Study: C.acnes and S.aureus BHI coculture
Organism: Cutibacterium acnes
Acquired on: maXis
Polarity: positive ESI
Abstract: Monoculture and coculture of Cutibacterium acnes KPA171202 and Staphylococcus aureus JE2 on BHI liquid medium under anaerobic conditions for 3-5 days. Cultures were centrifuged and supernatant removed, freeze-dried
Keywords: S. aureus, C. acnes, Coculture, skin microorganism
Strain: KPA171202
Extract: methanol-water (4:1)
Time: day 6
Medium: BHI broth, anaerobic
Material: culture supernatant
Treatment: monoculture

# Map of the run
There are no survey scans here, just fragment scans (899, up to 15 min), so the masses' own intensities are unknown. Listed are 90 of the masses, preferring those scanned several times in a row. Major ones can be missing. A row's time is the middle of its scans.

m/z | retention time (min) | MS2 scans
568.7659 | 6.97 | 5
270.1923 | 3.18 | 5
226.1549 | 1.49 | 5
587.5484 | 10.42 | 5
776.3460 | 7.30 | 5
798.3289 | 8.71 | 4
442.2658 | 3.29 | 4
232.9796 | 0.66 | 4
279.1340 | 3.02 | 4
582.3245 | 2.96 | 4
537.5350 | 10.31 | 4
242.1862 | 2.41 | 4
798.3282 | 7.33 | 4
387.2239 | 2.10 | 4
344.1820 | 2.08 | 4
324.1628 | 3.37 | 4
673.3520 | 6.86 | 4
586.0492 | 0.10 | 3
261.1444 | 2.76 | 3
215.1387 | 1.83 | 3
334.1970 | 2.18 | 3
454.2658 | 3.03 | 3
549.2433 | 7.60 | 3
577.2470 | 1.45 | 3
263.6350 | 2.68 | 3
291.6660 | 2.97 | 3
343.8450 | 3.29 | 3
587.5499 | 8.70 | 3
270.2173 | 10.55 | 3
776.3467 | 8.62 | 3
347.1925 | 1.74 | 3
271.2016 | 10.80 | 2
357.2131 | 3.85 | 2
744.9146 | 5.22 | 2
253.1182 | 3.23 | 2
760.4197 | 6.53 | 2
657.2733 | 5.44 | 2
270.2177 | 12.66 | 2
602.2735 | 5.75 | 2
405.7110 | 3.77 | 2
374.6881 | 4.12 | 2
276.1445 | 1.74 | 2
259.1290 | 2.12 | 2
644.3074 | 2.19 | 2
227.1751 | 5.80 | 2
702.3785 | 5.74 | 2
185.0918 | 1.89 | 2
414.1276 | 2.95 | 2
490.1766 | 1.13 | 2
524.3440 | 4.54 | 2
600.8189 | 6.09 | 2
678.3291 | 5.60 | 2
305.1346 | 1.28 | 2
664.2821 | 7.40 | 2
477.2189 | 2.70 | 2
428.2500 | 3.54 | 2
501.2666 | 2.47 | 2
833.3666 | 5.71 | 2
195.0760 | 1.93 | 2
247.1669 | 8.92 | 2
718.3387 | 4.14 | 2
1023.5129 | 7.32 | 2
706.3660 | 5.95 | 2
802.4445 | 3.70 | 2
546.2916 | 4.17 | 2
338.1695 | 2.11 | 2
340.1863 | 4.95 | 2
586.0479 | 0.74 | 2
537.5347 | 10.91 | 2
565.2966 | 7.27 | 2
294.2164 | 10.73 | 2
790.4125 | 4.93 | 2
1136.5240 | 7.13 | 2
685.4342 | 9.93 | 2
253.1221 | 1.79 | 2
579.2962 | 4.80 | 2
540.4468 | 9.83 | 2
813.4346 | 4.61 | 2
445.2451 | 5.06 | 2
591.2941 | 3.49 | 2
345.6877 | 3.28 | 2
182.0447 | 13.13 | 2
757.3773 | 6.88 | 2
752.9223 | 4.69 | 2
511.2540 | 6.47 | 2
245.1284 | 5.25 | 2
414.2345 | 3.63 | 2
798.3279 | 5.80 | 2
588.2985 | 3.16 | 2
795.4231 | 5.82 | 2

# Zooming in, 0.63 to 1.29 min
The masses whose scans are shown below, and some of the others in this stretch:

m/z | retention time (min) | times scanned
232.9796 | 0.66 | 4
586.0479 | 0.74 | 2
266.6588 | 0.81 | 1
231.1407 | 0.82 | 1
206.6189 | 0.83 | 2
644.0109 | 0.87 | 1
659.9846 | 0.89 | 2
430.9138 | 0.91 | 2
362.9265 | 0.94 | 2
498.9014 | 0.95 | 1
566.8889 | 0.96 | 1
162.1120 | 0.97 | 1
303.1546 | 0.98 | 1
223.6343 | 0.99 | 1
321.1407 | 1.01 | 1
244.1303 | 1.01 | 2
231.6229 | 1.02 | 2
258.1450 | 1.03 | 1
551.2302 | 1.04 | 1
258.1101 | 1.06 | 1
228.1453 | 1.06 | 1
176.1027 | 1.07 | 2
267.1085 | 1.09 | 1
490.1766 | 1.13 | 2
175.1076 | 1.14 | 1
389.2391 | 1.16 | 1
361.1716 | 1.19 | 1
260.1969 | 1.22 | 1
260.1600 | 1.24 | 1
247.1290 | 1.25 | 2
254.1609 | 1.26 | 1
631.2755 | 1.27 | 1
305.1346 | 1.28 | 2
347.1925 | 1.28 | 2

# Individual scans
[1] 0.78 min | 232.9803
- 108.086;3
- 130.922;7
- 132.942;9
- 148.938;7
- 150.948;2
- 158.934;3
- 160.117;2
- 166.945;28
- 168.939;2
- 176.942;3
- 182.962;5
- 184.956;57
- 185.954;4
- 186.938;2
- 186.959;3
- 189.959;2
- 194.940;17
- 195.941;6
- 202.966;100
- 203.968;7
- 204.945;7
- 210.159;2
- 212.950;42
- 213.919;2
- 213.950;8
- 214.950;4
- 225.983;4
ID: Reads as inorganic or metal-containing ion. Estimated probability 0.80.

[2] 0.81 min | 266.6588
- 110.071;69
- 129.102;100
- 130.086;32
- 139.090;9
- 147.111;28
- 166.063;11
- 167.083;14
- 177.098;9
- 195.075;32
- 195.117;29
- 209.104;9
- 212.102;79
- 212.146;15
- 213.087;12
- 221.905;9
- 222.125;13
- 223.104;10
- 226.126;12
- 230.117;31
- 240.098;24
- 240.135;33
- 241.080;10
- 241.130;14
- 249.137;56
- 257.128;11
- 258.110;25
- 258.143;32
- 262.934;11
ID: Not annotated.

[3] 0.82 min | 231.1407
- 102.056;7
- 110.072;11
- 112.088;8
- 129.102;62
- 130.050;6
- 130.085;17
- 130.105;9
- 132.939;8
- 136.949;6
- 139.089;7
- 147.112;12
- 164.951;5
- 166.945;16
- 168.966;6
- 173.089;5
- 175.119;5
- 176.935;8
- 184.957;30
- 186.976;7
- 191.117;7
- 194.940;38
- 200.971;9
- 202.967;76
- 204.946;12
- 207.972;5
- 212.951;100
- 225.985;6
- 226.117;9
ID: Small ions: 147.112 C6H15N2O2+.

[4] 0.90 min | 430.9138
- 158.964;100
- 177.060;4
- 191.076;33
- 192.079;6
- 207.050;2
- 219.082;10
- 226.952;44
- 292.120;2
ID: Reads as salt cluster ion. Estimated probability 0.95.

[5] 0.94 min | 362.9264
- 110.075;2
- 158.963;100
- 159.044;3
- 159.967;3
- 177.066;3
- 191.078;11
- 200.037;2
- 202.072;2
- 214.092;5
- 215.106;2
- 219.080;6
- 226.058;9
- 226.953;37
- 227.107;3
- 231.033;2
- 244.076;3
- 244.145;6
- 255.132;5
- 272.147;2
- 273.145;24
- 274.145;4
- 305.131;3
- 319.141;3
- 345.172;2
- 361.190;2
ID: Reads as salt cluster ion. This scan alone may not settle the call. Estimated probability 0.94.

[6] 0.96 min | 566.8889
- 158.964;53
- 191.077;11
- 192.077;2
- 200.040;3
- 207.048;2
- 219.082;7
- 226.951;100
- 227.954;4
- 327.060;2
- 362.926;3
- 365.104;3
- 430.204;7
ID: Reads as salt cluster ion. This scan alone may not settle the call. Estimated probability 0.74.

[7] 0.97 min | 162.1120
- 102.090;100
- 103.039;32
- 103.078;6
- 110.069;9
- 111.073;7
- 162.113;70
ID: Best ion formula, uncertain: C7H16NO3+. The call may need more than this one scan. Estimated probability 0.80.
Annotated peaks: 102.090 C5H12NO+ loss of C2H4O2; 103.039 C4H7O3+ loss of C3H9N; 162.113 C7H16NO3+ precursor

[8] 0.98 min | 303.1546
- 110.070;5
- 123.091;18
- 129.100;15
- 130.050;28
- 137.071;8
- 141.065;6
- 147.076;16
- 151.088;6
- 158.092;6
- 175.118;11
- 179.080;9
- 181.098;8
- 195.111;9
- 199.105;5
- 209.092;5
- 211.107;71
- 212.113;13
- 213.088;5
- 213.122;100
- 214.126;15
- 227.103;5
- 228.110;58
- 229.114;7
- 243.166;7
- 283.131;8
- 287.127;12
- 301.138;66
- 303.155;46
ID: Best ion formula, uncertain: C13H23N2O6+. The call may need more than this one scan. Estimated probability 0.60.
Annotated peaks: 123.091 C7H11N2+; 130.050 C5H8NO3+; 137.071 C7H9N2O+; 141.065 C6H9N2O2+; 147.076 C5H11N2O3+; 195.111 C10H15N2O2+; 211.107 C10H15N2O3+ loss of C3H8O3; 213.122 C10H17N2O3+ loss of C3H6O3; 228.110 C10H16N2O4+•; 303.155 C13H23N2O6+ precursor
Candidates for C13H22N2O6 [M+H]+, with the chance of each: Mycosporine glutaminol, COC1=C(NC(CO)CCC(N)=O)CC(O)(CO)CC1=O 34%; Mycosporine-ornithine, COC1=C(NCCCC(N)C(=O)O)CC(O)(CO)CC1=O 4%; none of these 62%

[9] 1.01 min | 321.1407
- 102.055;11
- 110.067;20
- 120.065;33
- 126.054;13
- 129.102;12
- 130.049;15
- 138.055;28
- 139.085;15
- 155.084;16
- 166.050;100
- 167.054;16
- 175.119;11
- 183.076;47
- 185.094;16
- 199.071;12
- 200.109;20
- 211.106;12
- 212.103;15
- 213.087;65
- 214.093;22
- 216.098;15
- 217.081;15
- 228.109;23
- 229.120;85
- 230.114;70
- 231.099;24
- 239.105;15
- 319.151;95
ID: Small ions: 138.055 C7H8NO2+, 130.049 C5H8NO3+, 129.102 C6H13N2O+, 126.054 C6H8NO2+, 120.065 C4H10NO3+, 102.055 C4H8NO2+.

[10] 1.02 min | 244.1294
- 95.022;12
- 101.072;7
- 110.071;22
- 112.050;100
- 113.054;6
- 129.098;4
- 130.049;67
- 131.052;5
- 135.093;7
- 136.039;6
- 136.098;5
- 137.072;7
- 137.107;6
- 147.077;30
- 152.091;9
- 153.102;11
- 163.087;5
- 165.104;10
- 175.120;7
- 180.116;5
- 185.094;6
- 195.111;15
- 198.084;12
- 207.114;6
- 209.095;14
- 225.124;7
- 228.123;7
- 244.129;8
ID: [M+H]+ of C10H17N3O4; probably Pro-Gln, NC(=O)CCC(NC(=O)C1CCCN1)C(=O)O or a near isomer. Estimated probability 0.70. Likely class: Carboxylic acids and derivatives. This scan alone may not settle the call.
Annotated peaks: 110.071 C5H8N3+; 112.050 C4H6N3O+; 130.049 C5H8NO3+; 136.039 C7H6NO2+; 137.107 C8H13N2+; 147.077 C8H9N3+•; 152.091 C5H14NO4+ loss of C5H4N2; 153.102 C8H13N2O+ loss of C2H5NO3; 244.129 C10H18N3O4+ precursor
Candidates for C10H17N3O4 [M+H]+, with the chance of each: Pro-Gln, NC(=O)CCC(NC(=O)C1CCCN1)C(=O)O 37%; none of these 63%

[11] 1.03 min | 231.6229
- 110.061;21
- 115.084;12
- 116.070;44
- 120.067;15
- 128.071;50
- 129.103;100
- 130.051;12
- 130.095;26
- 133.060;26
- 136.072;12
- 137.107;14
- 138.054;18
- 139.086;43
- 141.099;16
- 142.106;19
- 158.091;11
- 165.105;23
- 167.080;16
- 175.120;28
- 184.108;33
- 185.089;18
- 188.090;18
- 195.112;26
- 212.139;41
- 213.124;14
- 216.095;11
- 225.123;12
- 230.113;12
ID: Not annotated.

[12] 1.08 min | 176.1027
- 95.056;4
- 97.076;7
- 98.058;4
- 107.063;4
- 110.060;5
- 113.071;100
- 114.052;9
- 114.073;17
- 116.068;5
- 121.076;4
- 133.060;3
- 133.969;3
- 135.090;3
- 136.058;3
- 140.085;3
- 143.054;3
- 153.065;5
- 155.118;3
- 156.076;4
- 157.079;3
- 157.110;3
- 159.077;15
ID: Best ion formula, uncertain: C6H14N3O3+. Another ion of the same compound would help confirm this. Estimated probability 0.80.
Annotated peaks: 97.076 C5H9N2+ loss of CH5NO3; 113.071 C5H9N2O+ loss of CH5NO2; 159.077 C6H11N2O3+ loss of NH3

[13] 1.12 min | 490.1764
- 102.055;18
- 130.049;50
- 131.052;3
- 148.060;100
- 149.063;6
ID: Reads as magnesium adduct ion (MgC17H30N4O11+). Estimated probability 0.56.

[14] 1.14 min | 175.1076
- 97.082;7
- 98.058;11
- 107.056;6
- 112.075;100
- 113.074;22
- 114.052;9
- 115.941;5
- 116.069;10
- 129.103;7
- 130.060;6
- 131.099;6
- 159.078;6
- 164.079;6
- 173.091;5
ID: Best ion formula, uncertain: C7H15N2O3+. This scan alone may not settle the call. Estimated probability 0.86.
Annotated peaks: 112.075 C6H10NO+ loss of CH5NO2

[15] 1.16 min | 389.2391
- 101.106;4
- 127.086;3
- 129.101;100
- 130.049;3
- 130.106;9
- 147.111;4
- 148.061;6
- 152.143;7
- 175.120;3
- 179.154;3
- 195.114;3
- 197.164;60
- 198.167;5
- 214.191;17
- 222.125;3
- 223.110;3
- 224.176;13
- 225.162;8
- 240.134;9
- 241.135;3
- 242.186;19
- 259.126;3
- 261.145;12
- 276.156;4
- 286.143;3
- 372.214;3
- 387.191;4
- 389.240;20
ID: C17H33N4O6+; most likely C17H32N4O6 as [M+H]+. No structure assigned. Estimated probability 0.98. Likely class: Polypeptides.
Annotated peaks: 129.101 C6H13N2O+; 152.143 C10H18N+; 197.164 C11H21N2O+; 214.191 C11H24N3O+; 240.134 C11H18N3O3+; 261.145 C14H19N3O2+•; 389.240 C17H33N4O6+ precursor
Candidates for C17H32N4O6 [M+H]+, with the chance of each: Lys-Leu-Glu, CC(C)CC(NC(=O)C(N)CCCCN)C(=O)NC(CCC(=O)O)C(=O)O 8%; Lys-Ile-Glu, CCC(C)C(NC(=O)C(N)CCCCN)C(=O)NC(CCC(=O)O)C(=O)O 6%; none of these 86%

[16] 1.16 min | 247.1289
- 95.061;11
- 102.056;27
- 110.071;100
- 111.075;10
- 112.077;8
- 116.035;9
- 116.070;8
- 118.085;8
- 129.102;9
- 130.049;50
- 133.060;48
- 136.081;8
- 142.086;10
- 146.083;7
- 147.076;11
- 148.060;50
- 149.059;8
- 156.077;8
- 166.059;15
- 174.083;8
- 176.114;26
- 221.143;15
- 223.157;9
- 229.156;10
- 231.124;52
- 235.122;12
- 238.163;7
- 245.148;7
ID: Best ion formula, uncertain: C10H19N2O5+. This scan alone may not settle the call.

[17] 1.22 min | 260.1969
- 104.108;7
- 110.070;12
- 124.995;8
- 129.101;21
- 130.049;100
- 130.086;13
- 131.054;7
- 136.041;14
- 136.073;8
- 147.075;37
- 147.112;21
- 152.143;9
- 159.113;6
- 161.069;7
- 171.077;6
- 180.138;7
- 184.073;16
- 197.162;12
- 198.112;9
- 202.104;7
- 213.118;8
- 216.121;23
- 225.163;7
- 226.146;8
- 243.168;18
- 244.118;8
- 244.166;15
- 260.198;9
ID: C12H26N3O3+; most likely C12H25N3O3 as [M+H]+. No structure assigned. Estimated probability 0.74. Likely class: Carboxylic acids and derivatives.
Annotated peaks: 129.101 C6H13N2O+; 130.049 C5H8NO3+; 130.086 C6H12NO2+; 147.075 C5H11N2O3+; 147.112 C6H15N2O2+; 152.143 C10H18N+; 159.113 C7H15N2O2+; 180.138 C11H18NO+; 243.168 C12H23N2O3+ loss of NH3; 260.198 C12H26N3O3+ precursor

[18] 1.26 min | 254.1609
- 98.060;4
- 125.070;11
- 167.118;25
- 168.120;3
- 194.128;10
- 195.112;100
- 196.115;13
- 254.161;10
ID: Tentatively Verpacamide A, NC(N)=NCCCC1NC(=O)C2CCCN2C1=O or a related isomer (C11H19N5O2, [M+H]+). Estimated probability 0.59. Likely class: Carboxylic acids and derivatives.
Annotated peaks: 98.060 C5H8NO+; 125.070 C6H9N2O+; 167.118 C9H15N2O+ loss of C2H5N3O; 194.128 C10H16N3O+ loss of CH4N2O; 195.112 C10H15N2O2+ loss of CH5N3; 254.161 C11H20N5O2+ precursor

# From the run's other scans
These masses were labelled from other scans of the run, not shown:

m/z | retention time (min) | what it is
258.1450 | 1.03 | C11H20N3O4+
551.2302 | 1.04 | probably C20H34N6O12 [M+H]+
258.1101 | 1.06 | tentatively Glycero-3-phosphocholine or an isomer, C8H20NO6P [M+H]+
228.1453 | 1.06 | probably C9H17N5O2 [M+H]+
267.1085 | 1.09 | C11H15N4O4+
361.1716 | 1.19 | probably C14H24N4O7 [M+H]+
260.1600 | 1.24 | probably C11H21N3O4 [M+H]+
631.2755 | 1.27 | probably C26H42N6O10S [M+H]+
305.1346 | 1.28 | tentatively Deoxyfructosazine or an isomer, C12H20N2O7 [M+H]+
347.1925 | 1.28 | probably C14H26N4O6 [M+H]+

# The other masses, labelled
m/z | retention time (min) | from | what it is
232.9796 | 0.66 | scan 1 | probably an inorganic or metal-containing ion
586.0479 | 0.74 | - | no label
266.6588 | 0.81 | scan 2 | no label
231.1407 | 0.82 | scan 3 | no label
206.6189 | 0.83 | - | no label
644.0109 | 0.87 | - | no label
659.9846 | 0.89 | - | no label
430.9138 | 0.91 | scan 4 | probably a salt cluster ion
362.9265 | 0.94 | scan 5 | probably a salt cluster ion
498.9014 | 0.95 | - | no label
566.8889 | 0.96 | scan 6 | probably a salt cluster ion
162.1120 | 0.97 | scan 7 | tentatively C7H16NO3+
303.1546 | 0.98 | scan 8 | tentatively C13H23N2O6+
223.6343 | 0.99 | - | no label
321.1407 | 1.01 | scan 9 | no label
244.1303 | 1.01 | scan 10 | likely Pro-Gln or an isomer, C10H17N3O4 [M+H]+
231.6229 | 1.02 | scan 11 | no label
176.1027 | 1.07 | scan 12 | tentatively C6H14N3O3+
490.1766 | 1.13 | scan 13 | probably a magnesium adduct ion
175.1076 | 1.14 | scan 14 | tentatively C7H15N2O3+
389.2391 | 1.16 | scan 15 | probably C17H32N4O6 [M+H]+
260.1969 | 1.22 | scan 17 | probably C12H25N3O3 [M+H]+
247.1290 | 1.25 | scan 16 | tentatively C10H19N2O5+
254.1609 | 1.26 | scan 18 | tentatively Verpacamide A or an isomer, C11H19N5O2 [M+H]+